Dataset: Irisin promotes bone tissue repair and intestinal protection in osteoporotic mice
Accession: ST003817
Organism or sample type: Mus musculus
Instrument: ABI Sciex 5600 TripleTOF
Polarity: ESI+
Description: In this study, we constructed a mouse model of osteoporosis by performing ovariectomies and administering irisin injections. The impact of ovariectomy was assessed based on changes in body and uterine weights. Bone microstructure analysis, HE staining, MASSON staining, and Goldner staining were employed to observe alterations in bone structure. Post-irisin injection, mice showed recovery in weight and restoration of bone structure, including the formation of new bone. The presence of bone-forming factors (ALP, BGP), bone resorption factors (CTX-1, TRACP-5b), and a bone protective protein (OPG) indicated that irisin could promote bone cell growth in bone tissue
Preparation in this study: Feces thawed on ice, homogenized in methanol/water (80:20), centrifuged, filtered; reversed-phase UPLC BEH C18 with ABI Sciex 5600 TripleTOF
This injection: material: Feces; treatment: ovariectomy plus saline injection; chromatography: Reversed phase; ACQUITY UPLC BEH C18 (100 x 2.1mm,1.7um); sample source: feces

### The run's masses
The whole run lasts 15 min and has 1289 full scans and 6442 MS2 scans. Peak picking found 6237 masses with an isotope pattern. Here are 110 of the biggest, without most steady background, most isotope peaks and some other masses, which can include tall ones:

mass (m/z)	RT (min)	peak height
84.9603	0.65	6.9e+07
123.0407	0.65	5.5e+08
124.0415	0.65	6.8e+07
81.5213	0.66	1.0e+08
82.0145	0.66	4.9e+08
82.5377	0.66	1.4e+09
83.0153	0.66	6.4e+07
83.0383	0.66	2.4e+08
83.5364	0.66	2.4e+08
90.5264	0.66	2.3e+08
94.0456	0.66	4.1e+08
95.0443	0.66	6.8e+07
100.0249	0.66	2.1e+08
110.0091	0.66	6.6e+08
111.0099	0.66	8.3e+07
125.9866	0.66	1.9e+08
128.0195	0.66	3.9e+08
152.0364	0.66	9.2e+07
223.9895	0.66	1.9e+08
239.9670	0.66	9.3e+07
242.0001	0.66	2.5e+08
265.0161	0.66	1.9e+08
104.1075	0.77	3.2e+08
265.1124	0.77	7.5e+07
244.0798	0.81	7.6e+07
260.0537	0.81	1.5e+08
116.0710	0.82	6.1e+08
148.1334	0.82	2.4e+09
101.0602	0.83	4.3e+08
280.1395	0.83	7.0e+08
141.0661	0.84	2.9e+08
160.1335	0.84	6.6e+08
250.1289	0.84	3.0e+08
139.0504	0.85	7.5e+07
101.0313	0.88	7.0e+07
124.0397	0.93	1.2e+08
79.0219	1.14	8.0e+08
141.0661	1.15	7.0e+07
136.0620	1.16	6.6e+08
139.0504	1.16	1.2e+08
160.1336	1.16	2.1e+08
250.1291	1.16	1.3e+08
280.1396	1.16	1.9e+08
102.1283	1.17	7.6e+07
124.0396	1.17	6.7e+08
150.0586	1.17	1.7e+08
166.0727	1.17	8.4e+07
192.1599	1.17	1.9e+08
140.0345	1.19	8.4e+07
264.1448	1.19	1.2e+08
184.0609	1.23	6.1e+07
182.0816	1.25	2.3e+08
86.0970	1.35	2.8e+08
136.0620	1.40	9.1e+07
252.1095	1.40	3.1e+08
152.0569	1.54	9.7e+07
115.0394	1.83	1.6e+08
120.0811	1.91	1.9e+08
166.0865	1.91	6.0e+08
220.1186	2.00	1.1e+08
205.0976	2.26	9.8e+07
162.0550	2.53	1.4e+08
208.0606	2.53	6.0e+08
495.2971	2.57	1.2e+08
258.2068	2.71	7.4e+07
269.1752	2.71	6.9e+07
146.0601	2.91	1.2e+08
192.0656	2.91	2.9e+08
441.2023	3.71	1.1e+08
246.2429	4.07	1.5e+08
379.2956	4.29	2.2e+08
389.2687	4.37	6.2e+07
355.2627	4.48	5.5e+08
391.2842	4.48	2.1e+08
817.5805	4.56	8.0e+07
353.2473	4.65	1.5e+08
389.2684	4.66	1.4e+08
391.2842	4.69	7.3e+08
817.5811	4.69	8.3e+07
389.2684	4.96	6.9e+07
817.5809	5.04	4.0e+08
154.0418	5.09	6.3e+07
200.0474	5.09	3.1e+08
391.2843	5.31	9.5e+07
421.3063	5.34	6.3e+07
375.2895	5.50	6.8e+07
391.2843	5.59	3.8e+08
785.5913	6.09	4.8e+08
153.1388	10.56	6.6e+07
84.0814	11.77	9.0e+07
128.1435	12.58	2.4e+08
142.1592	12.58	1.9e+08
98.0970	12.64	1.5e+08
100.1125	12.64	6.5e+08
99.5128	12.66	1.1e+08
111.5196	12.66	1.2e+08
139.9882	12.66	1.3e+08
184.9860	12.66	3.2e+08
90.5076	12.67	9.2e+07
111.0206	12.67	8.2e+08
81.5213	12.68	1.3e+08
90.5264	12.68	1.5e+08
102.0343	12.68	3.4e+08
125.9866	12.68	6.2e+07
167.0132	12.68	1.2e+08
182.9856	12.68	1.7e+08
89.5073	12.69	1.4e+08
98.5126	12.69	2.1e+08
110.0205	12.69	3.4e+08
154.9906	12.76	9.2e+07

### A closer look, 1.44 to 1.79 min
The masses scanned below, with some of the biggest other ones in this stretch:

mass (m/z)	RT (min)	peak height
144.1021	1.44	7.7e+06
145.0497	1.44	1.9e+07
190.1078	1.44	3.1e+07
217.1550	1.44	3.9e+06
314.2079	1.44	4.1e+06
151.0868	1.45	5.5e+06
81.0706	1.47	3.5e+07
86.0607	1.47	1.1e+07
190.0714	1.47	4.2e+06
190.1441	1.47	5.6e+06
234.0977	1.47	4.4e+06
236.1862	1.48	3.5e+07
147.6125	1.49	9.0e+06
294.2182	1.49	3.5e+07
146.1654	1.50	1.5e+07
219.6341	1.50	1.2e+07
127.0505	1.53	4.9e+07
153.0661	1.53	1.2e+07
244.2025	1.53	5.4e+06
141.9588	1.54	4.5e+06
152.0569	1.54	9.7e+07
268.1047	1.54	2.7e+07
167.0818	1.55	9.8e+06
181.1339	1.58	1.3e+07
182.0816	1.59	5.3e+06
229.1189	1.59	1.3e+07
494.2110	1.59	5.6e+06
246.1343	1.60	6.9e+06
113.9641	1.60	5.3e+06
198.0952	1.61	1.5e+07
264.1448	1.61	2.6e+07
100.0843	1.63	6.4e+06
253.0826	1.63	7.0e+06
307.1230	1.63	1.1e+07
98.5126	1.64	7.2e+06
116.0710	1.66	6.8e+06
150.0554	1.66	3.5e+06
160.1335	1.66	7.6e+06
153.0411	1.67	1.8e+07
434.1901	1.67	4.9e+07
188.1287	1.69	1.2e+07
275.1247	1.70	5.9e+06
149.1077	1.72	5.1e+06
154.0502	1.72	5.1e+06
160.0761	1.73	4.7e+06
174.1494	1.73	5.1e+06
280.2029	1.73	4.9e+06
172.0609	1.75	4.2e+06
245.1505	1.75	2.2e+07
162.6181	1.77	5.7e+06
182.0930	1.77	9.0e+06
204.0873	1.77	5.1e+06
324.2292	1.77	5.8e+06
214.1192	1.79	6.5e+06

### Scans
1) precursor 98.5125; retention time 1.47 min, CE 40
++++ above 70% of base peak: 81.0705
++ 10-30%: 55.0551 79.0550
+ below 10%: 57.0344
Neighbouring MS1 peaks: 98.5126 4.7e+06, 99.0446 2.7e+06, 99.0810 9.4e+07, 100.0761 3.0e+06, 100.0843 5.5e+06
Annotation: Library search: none. Formula: undetermined. The spectrum may be mixed.

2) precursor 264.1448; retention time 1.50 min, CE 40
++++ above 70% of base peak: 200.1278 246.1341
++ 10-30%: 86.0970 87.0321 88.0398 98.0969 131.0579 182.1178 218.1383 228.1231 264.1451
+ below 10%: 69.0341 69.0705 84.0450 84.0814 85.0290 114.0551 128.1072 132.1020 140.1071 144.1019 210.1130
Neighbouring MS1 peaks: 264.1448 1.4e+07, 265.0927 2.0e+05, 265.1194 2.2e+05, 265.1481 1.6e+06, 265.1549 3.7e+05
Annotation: Ion C11H22NO6+, likely [M+H]+ of C11H21NO6; structure open. Likely class: Carboxylic acids and derivatives.
Chance of each structure for C11H21NO6 [M+H]+:
- CC(C)CC(NCC(=O)C(O)C(O)CO)C(=O)O (19%)
- CC(C)CC(NCC1(O)OCC(O)C1O)C(=O)O (in silico) (6%)
- something else (75%)
Fragment ions:
- 69.0705 C5H9+
- 84.0814 C5H10N+
- 85.0290 C4H5O2+
- 86.0970 C5H12N+
- 88.0398 C3H6NO2+
- 98.0969 C6H12N+
- 114.0551 C5H8NO2+
- 128.1072 C7H14NO+
- 132.1020 C6H14NO2+
- 140.1071 C8H14NO+
- 144.1019 C7H14NO2+
- 182.1178 C10H16NO2+
- 210.1130 C11H16NO3+ (loss of 3 H2O)
- 228.1231 C11H18NO4+ (loss of 2 H2O)
- 246.1341 C11H20NO5+ (loss of H2O)
- 264.1451 C11H22NO6+ (precursor)

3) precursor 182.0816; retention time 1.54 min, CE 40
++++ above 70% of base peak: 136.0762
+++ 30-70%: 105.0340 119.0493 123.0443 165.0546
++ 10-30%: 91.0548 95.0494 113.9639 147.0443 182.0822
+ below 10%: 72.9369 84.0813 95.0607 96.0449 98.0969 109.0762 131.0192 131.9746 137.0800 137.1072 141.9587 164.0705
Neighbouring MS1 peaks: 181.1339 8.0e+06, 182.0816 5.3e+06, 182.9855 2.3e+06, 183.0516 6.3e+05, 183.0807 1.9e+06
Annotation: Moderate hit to Tyrosine, NC(Cc1ccc(O)cc1)C(=O)O; C9H11NO3 as [M+H]+. The formula is firmer than the structure. Belongs to Organic acids and derivatives / Carboxylic acids and derivatives.
Fragment ions:
- 91.0548 C7H7+ (loss of C2H5NO3)
- 95.0494 C6H7O+ (loss of C3H5NO2)
- 119.0493 C8H7O+ (loss of CH5NO2)
- 123.0443 C7H7O2+ (loss of C2H5NO)
- 136.0762 C8H10NO+ (loss of CH2O2)
- 147.0443 C9H7O2+ (loss of H2O + NH3)
- 165.0546 C9H9O3+ (loss of NH3)
- 182.0822 C9H12NO3+ (precursor)

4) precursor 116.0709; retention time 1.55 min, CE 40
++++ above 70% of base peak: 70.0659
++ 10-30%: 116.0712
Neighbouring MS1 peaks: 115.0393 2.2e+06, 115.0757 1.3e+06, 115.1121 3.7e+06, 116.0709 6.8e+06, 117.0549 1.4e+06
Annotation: C5H9NO2, seen as [M+H]+; assigned to Proline, O=C(O)C1CCCN1. Likely class: Carboxylic acids and derivatives.
Chance of each structure for C5H9NO2 [M+H]+:
- Proline, O=C(O)C1CCCN1 (91%)
- something else (9%)
Fragment ions:
- 70.0659 C4H8N+ pyrrolinium (proline/pyrrolidine immonium)
- 116.0712 C5H10NO2+ (precursor)

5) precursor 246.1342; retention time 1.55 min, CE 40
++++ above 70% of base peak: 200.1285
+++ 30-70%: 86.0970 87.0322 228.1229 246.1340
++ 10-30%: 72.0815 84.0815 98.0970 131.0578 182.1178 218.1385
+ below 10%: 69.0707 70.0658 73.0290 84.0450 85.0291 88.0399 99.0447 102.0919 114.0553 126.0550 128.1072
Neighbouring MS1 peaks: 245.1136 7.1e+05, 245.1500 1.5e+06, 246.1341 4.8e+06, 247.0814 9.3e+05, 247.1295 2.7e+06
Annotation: The ion is C11H20NO5+. Likely class: Carboxylic acids and derivatives.
Fragment ions:
- 69.0707 C5H9+
- 70.0658 C4H8N+
- 72.0815 C4H10N+
- 73.0290 C3H5O2+
- 84.0450 C4H6NO+
- 84.0815 C5H10N+
- 85.0291 C4H5O2+
- 86.0970 C5H12N+
- 88.0399 C3H6NO2+
- 98.0970 C6H12N+
- 99.0447 C5H7O2+
- 102.0919 C5H12NO+
- 114.0553 C5H8NO2+
- 126.0550 C6H8NO2+
- 128.1072 C7H14NO+
- 182.1178 C10H16NO2+ (loss of CH2O2 + H2O)
- 200.1285 C10H18NO3+ (loss of CH2O2)
- 218.1385 C10H20NO4+ (loss of CO)
- 228.1229 C11H18NO4+ (loss of H2O)
- 246.1340 C11H20NO5+ (precursor)

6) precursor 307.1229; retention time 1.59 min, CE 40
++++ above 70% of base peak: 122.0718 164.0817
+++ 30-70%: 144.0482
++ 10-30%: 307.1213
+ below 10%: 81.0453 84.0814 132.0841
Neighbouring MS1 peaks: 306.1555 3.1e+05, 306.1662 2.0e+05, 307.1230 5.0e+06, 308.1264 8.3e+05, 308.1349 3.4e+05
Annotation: Ion C14H19N4O2S+, likely [M]+ of C14H19N4O2S; structure open. Likely class: Diazines.
Chance of each structure for C14H19N4O2S [M]+:
- CC(=O)Nc1nc(C)ncc1C[n+]1csc(CCO)c1C (in silico) (20%)
- CC(=O)OCCc1sc[n+](Cc2cnc(C)nc2N)c1C (9%)
- CC(=O)Nc1ccc(C[n+]2csc(CCO)c2C)c(N)n1 (3%)
- something else (68%)
Fragment ions:
- 81.0453 C4H5N2+
- 84.0814 C5H10N+
- 122.0718 C6H8N3+
- 132.0841 C6H14NS+
- 144.0482 C6H10NOS+
- 164.0817 C8H10N3O+
- 307.1213 C14H19N4O2S+ (precursor)

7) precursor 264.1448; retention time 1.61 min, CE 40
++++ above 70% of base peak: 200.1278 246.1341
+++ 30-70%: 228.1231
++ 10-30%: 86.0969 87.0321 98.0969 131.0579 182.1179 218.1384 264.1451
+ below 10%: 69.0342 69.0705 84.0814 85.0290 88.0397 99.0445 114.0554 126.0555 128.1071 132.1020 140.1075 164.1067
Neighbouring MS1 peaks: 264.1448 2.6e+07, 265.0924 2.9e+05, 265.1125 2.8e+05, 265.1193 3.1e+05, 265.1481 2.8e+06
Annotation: Ion C11H22NO6+, likely [M+H]+ of C11H21NO6; structure open. Likely class: Carboxylic acids and derivatives.
Chance of each structure for C11H21NO6 [M+H]+:
- CC(C)CC(NCC(=O)C(O)C(O)CO)C(=O)O (42%)
- CC(C)CC(NCC1(O)OCC(O)C1O)C(=O)O (in silico) (6%)
- CCC(C)C(NCC(=O)C(O)C(O)CO)C(=O)O (4%)
- something else (48%)
Fragment ions:
- 69.0705 C5H9+
- 84.0814 C5H10N+
- 85.0290 C4H5O2+
- 86.0969 C5H12N+
- 88.0397 C3H6NO2+
- 98.0969 C6H12N+
- 99.0445 C5H7O2+
- 126.0555 C6H8NO2+
- 128.1071 C7H14NO+
- 132.1020 C6H14NO2+
- 182.1179 C10H16NO2+
- 228.1231 C11H18NO4+ (loss of 2 H2O)
- 246.1341 C11H20NO5+ (loss of H2O)
- 264.1451 C11H22NO6+ (precursor)

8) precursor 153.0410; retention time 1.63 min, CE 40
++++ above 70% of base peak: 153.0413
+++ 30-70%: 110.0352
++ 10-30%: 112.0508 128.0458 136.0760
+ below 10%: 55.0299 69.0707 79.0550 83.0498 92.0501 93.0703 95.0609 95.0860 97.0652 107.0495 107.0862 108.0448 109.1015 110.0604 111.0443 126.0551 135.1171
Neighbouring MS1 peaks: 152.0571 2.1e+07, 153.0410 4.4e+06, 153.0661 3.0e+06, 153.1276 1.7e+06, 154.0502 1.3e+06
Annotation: The ion is C5H5N4O2+.
Chance of each structure for C5H4N4O2 [M+H]+:
- Oxypurinol, O=c1nc2[nH][nH]cc-2c(=O)[nH]1 (7%)
- 3-hydroxy-7H-purin-6-one, O=c1ncn(O)c2nc[nH]c12 (5%)
- something else (88%)
Fragment ions:
- 55.0299 C2H3N2+ (loss of C3H2N2O2)
- 110.0352 C4H4N3O+ (loss of HNCO)
- 153.0413 C5H5N4O2+ (precursor)

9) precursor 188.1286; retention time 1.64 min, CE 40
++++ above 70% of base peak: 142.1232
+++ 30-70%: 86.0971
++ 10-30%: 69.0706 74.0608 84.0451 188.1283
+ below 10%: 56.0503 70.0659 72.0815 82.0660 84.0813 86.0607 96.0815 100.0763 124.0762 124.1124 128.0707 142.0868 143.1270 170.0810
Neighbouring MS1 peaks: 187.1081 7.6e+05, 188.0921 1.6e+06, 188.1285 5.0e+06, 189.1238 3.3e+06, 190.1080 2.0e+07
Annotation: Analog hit: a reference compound | CCC(=O)NC(C(=O)O)C(C)C | [M+H]+ | delta +14.0157 | +CH2. (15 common, 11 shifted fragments) That gives C9H17NO3 ([M+H]+). The link is tentative.
Fragment ions:
- 56.0503 C3H6N+
- 69.0706 C5H9+
- 70.0659 C4H8N+
- 72.0815 C4H10N+
- 74.0608 C3H8NO+
- 84.0451 C4H6NO+
- 84.0813 C5H10N+
- 86.0607 C4H8NO+
- 86.0971 C5H12N+
- 100.0763 C5H10NO+ (loss of C4H8O2)
- 124.0762 C7H10NO+
- 128.0707 C6H10NO2+ (loss of C3H8O)
- 142.0868 C7H12NO2+ (loss of C2H6O)
- 142.1232 C8H16NO+ (loss of CH2O2)
- 188.1283 C9H18NO3+ (precursor)

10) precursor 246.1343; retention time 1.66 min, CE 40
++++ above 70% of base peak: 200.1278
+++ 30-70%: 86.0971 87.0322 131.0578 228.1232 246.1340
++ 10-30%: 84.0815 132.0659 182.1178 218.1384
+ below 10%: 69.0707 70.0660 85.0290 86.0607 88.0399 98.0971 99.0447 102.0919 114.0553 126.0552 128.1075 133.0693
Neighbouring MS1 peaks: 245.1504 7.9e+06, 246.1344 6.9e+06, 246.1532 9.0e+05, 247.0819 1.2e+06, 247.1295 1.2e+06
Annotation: The ion is C11H20NO5+. Likely class: Carboxylic acids and derivatives.
Fragment ions:
- 69.0707 C5H9+
- 70.0660 C4H8N+
- 84.0815 C5H10N+
- 85.0290 C4H5O2+
- 86.0607 C4H8NO+
- 86.0971 C5H12N+
- 88.0399 C3H6NO2+
- 98.0971 C6H12N+
- 99.0447 C5H7O2+
- 102.0919 C5H12NO+
- 114.0553 C5H8NO2+
- 126.0552 C6H8NO2+
- 128.1075 C7H14NO+
- 132.0659 C5H10NO3+
- 182.1178 C10H16NO2+ (loss of CH2O2 + H2O)
- 218.1384 C10H20NO4+ (loss of CO)
- 228.1232 C11H18NO4+ (loss of H2O)
- 246.1340 C11H20NO5+ (precursor)

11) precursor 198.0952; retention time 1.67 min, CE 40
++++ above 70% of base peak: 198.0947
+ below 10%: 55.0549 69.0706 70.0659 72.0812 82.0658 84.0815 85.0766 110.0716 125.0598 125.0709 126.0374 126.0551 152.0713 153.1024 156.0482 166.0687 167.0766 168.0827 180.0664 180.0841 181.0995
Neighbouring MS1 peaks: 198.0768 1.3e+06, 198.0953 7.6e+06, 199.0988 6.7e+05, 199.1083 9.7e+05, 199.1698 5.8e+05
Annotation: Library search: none. Formula: undetermined. Losses from the precursor: H2O to 180.0841, CH4O to 166.0687. Low-mass fragments fit 84.0815 C5H10N+, 82.0658 C5H8N+, 72.0812 C4H10N+, 70.0659 C4H8N+, 69.0706 C5H9+, 55.0549 C4H7+.

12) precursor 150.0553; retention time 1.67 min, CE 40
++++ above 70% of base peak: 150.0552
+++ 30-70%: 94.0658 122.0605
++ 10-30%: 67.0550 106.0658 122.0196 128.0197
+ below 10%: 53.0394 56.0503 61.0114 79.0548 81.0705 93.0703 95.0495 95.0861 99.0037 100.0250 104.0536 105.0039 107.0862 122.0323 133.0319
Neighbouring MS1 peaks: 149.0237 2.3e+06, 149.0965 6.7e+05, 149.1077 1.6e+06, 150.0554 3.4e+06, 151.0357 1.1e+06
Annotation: The ion is C8H8NO2+. May be an in-source fragment.
Fragment ions:
- 53.0394 C4H5+ (loss of C4H3NO2)
- 67.0550 C5H7+ (loss of C3HNO2)
- 79.0548 C6H7+ (loss of C2HNO2)
- 94.0658 C6H8N+ (loss of C2O2)
- 95.0495 C6H7O+ (loss of C2HNO)
- 106.0658 C7H8N+ (loss of CO2)
- 122.0605 C7H8NO+ (loss of CO)
- 150.0552 C8H8NO2+ (precursor)

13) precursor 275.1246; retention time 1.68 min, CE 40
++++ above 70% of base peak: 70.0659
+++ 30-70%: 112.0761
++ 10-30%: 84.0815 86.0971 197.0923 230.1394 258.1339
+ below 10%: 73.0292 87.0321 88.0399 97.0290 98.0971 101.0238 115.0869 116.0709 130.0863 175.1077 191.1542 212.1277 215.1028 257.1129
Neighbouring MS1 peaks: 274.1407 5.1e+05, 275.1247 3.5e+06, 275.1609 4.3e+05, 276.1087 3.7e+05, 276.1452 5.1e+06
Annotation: Ion C11H19N2O6+, likely [M+H]+ of C11H18N2O6; structure open.
Chance of each structure for C11H18N2O6 [M+H]+:
- CC(=O)NCCCC(NC(=O)CCC(=O)O)C(=O)O (in silico) (8%)
- CC(=O)NC(CCCNC(=O)CCC(=O)O)C(=O)O (in silico) (7%)
- something else (85%)
Fragment ions:
- 70.0659 C4H8N+
- 84.0815 C5H10N+
- 86.0971 C5H12N+
- 88.0399 C3H6NO2+
- 101.0238 C4H5O3+
- 112.0761 C6H10NO+
- 115.0869 C5H11N2O+
- 175.1077 C7H15N2O3+
- 197.0923 C9H13N2O3+ (loss of C2H6O3)
- 215.1028 C9H15N2O4+ (loss of C2H4O2)
- 257.1129 C11H17N2O5+ (loss of H2O)

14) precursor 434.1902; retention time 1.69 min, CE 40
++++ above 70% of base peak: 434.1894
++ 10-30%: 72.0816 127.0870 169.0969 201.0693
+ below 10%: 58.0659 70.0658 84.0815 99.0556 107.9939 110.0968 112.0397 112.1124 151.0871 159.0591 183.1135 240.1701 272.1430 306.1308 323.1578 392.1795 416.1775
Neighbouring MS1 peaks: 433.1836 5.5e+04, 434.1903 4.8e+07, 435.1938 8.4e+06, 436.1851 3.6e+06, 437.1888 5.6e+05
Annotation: Best ion formula, uncertain: C17H32N5O4S2+.
Fragment ions:
- 58.0659 C3H8N+
- 70.0658 C4H8N+
- 72.0816 C4H10N+
- 84.0815 C5H10N+
- 99.0556 C4H7N2O+
- 107.9939 C2H6NS2+
- 110.0968 C7H12N+
- 112.0397 C5H6NO2+
- 112.1124 C7H14N+
- 127.0870 C6H11N2O+
- 151.0871 C8H11N2O+
- 159.0591 C6H11N2OS+
- 169.0969 C8H13N2O2+
- 183.1135 C9H15N2O2+
- 201.0693 C8H13N2O2S+
- 272.1430 C12H22N3O2S+
- 306.1308 C12H24N3O2S2+
- 323.1578 C12H27N4O2S2+
- 392.1795 C15H30N5O3S2+ (loss of C2H2O)
- 434.1894 C17H32N5O4S2+ (precursor)

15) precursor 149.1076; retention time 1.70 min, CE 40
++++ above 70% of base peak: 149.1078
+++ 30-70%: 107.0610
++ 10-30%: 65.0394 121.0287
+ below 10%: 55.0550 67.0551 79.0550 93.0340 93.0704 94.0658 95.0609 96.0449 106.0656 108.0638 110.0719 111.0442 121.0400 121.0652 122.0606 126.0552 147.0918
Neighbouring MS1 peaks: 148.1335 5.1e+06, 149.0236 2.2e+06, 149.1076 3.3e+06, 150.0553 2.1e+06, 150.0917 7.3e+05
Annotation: Best ion formula, uncertain: C9H13N2+. The spectrum may be mixed.
Fragment ions:
- 55.0550 C4H7+ (loss of C5H6N2)
- 65.0394 C5H5+ (loss of C4H8N2)
- 67.0551 C5H7+ (loss of C4H6N2)
- 79.0550 C6H7+ (loss of C3H6N2)
- 93.0704 C7H9+ (loss of C2H4N2)
- 94.0658 C6H8N+ (loss of C3H5N)
- 95.0609 C5H7N2+ (loss of C4H6)
- 106.0656 C7H8N+ (loss of C2H5N)
- 107.0610 C6H7N2+ (loss of C3H6)
- 149.1078 C9H13N2+ (precursor)

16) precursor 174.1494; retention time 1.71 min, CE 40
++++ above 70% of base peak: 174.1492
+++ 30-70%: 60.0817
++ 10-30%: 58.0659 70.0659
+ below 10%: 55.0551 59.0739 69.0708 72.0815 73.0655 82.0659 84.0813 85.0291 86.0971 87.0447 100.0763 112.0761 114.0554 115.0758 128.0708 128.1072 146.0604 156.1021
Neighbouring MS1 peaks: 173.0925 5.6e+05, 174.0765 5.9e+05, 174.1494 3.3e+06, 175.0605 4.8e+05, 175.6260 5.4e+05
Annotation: The ion is C9H20NO2+.
Fragment ions:
- 55.0551 C4H7+
- 58.0659 C3H8N+
- 60.0817 C3H10N+
- 69.0708 C5H9+
- 70.0659 C4H8N+
- 72.0815 C4H10N+
- 73.0655 C4H9O+
- 82.0659 C5H8N+
- 84.0813 C5H10N+ (loss of C4H10O2)
- 85.0291 C4H5O2+
- 86.0971 C5H12N+ (loss of C4H8O2)
- 87.0447 C4H7O2+ (loss of C5H13N)
- 100.0763 C5H10NO+ (loss of C4H10O)
- 112.0761 C6H10NO+
- 115.0758 C6H11O2+ (loss of C3H9N)
- 128.1072 C7H14NO+ (loss of C2H6O)
- 174.1492 C9H20NO2+ (precursor)

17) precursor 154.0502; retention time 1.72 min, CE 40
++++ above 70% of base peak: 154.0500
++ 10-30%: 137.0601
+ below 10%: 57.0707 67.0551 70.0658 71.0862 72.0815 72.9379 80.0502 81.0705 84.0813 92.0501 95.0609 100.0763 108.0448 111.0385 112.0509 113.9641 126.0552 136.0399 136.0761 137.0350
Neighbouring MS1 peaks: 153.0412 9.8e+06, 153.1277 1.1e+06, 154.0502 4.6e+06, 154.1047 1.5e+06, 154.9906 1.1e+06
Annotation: Best ion formula, uncertain: C7H8NO3+. The spectrum may be mixed.

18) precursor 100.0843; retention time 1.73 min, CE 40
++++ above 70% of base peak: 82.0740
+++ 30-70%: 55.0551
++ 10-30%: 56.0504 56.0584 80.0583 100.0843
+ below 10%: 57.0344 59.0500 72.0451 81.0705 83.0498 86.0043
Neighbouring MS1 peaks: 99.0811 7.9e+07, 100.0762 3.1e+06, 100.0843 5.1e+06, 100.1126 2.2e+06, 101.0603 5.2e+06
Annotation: Best ion formula, uncertain: C6H11O+. The selected precursor is its M+1 isotope peak. The spectrum may be mixed.

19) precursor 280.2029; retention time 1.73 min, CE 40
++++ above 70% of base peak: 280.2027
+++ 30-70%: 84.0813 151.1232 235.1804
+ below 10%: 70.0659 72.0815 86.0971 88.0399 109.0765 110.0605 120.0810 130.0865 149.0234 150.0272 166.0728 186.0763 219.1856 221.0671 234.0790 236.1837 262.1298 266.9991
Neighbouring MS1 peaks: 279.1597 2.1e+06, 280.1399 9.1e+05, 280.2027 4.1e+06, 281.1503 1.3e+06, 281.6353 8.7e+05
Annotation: Best ion formula, uncertain: C15H26N3O2+.
Fragment ions:
- 70.0659 C4H8N+
- 72.0815 C4H10N+
- 84.0813 C5H10N+
- 86.0971 C5H12N+
- 88.0399 C3H6NO2+
- 110.0605 C6H8NO+
- 120.0810 C8H10N+
- 130.0865 C6H12NO2+
- 151.1232 C9H15N2+
- 219.1856 C14H23N2+ (loss of CH3NO2)
- 235.1804 C14H23N2O+ (loss of CH3NO)
- 280.2027 C15H26N3O2+ (precursor)

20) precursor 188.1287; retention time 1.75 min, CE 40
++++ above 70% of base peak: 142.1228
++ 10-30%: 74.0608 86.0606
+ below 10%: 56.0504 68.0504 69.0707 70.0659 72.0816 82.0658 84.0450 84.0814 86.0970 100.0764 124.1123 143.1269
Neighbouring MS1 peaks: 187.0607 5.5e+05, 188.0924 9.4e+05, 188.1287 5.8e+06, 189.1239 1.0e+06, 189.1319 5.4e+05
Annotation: [M+H]+ of C9H17NO3; probably 4-methyl-2-(2-oxopropylamino)pentanoic acid, CC(=O)CNC(CC(C)C)C(=O)O or a near isomer. Likely class: Carboxylic acids and derivatives.
Fragment ions:
- 69.0707 C5H9+
- 70.0659 C4H8N+
- 74.0608 C3H8NO+
- 82.0658 C5H8N+
- 84.0450 C4H6NO+
- 84.0814 C5H10N+
- 86.0606 C4H8NO+
- 86.0970 C5H12N+
- 100.0764 C5H10NO+ (loss of C4H8O2)
- 142.1228 C8H16NO+ (loss of CH2O2)

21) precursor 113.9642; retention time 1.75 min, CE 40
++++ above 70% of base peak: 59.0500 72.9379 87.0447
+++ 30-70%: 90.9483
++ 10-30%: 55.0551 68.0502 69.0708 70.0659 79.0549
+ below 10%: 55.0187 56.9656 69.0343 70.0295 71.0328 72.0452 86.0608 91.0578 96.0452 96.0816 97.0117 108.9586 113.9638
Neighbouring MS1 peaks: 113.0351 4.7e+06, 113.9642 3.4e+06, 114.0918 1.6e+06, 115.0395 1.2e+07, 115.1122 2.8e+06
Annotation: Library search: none. Formula: undetermined. The spectrum may be mixed.

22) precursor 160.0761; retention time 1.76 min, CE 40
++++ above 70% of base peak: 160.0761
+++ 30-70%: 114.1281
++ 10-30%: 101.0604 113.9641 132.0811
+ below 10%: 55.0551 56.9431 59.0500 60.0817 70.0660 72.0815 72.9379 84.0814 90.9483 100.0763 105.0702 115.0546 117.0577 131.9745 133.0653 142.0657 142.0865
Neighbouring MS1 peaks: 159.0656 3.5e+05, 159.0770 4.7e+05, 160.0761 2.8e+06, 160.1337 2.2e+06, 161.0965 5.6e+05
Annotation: Ion C10H10NO+, likely [M+H]+ of C10H9NO; structure open. The spectrum may be mixed.

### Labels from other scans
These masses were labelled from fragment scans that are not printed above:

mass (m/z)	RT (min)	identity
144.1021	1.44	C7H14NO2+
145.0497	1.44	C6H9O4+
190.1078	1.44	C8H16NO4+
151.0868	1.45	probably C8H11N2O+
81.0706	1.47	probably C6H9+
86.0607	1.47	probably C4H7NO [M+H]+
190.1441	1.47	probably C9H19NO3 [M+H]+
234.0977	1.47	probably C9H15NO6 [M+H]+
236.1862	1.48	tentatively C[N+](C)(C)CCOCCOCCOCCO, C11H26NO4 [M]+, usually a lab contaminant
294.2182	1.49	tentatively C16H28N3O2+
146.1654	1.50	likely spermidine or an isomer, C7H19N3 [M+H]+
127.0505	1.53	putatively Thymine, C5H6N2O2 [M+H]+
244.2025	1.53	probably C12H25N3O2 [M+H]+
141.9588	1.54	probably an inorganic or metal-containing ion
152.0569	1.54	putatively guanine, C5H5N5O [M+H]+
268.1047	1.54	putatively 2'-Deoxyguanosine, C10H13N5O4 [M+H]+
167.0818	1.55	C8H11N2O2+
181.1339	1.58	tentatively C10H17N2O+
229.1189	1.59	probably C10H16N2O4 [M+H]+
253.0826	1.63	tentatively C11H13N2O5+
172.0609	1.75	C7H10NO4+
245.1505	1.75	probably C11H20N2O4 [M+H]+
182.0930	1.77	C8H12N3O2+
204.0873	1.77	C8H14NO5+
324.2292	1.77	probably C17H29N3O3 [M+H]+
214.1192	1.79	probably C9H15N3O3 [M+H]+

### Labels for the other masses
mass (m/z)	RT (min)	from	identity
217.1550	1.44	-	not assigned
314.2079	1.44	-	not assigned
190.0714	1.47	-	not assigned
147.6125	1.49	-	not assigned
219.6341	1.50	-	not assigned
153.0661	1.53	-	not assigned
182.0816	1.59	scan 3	tentatively Tyrosine or an isomer, C9H11NO3 [M+H]+
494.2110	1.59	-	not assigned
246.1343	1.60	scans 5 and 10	C11H20NO5+
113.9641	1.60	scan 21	not assigned
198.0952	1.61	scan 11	not assigned
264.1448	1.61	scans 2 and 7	probably C11H21NO6 [M+H]+
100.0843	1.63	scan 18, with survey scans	probably an isotope peak of 99.0810
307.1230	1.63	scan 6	probably C14H19N4O2S [M]+
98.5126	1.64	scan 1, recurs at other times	not assigned (perhaps background, or a peak's tail)
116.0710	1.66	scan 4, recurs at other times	Proline, C5H9NO2 [M+H]+ (perhaps background, or a peak's tail)
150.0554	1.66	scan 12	C8H8NO2+
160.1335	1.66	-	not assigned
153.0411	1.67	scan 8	C5H5N4O2+
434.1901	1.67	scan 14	tentatively C17H32N5O4S2+
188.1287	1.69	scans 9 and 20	likely 4-methyl-2-(2-oxopropylamino)pentanoic acid or an isomer, C9H17NO3 [M+H]+
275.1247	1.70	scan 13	probably C11H18N2O6 [M+H]+
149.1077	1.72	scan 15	tentatively C9H13N2+ (the spectrum may be mixed)
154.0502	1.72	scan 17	tentatively C7H8NO3+ (the spectrum may be mixed)
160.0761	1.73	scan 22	probably C10H9NO [M+H]+ (the spectrum may be mixed)
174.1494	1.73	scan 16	C9H20NO2+
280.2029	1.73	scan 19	tentatively C15H26N3O2+
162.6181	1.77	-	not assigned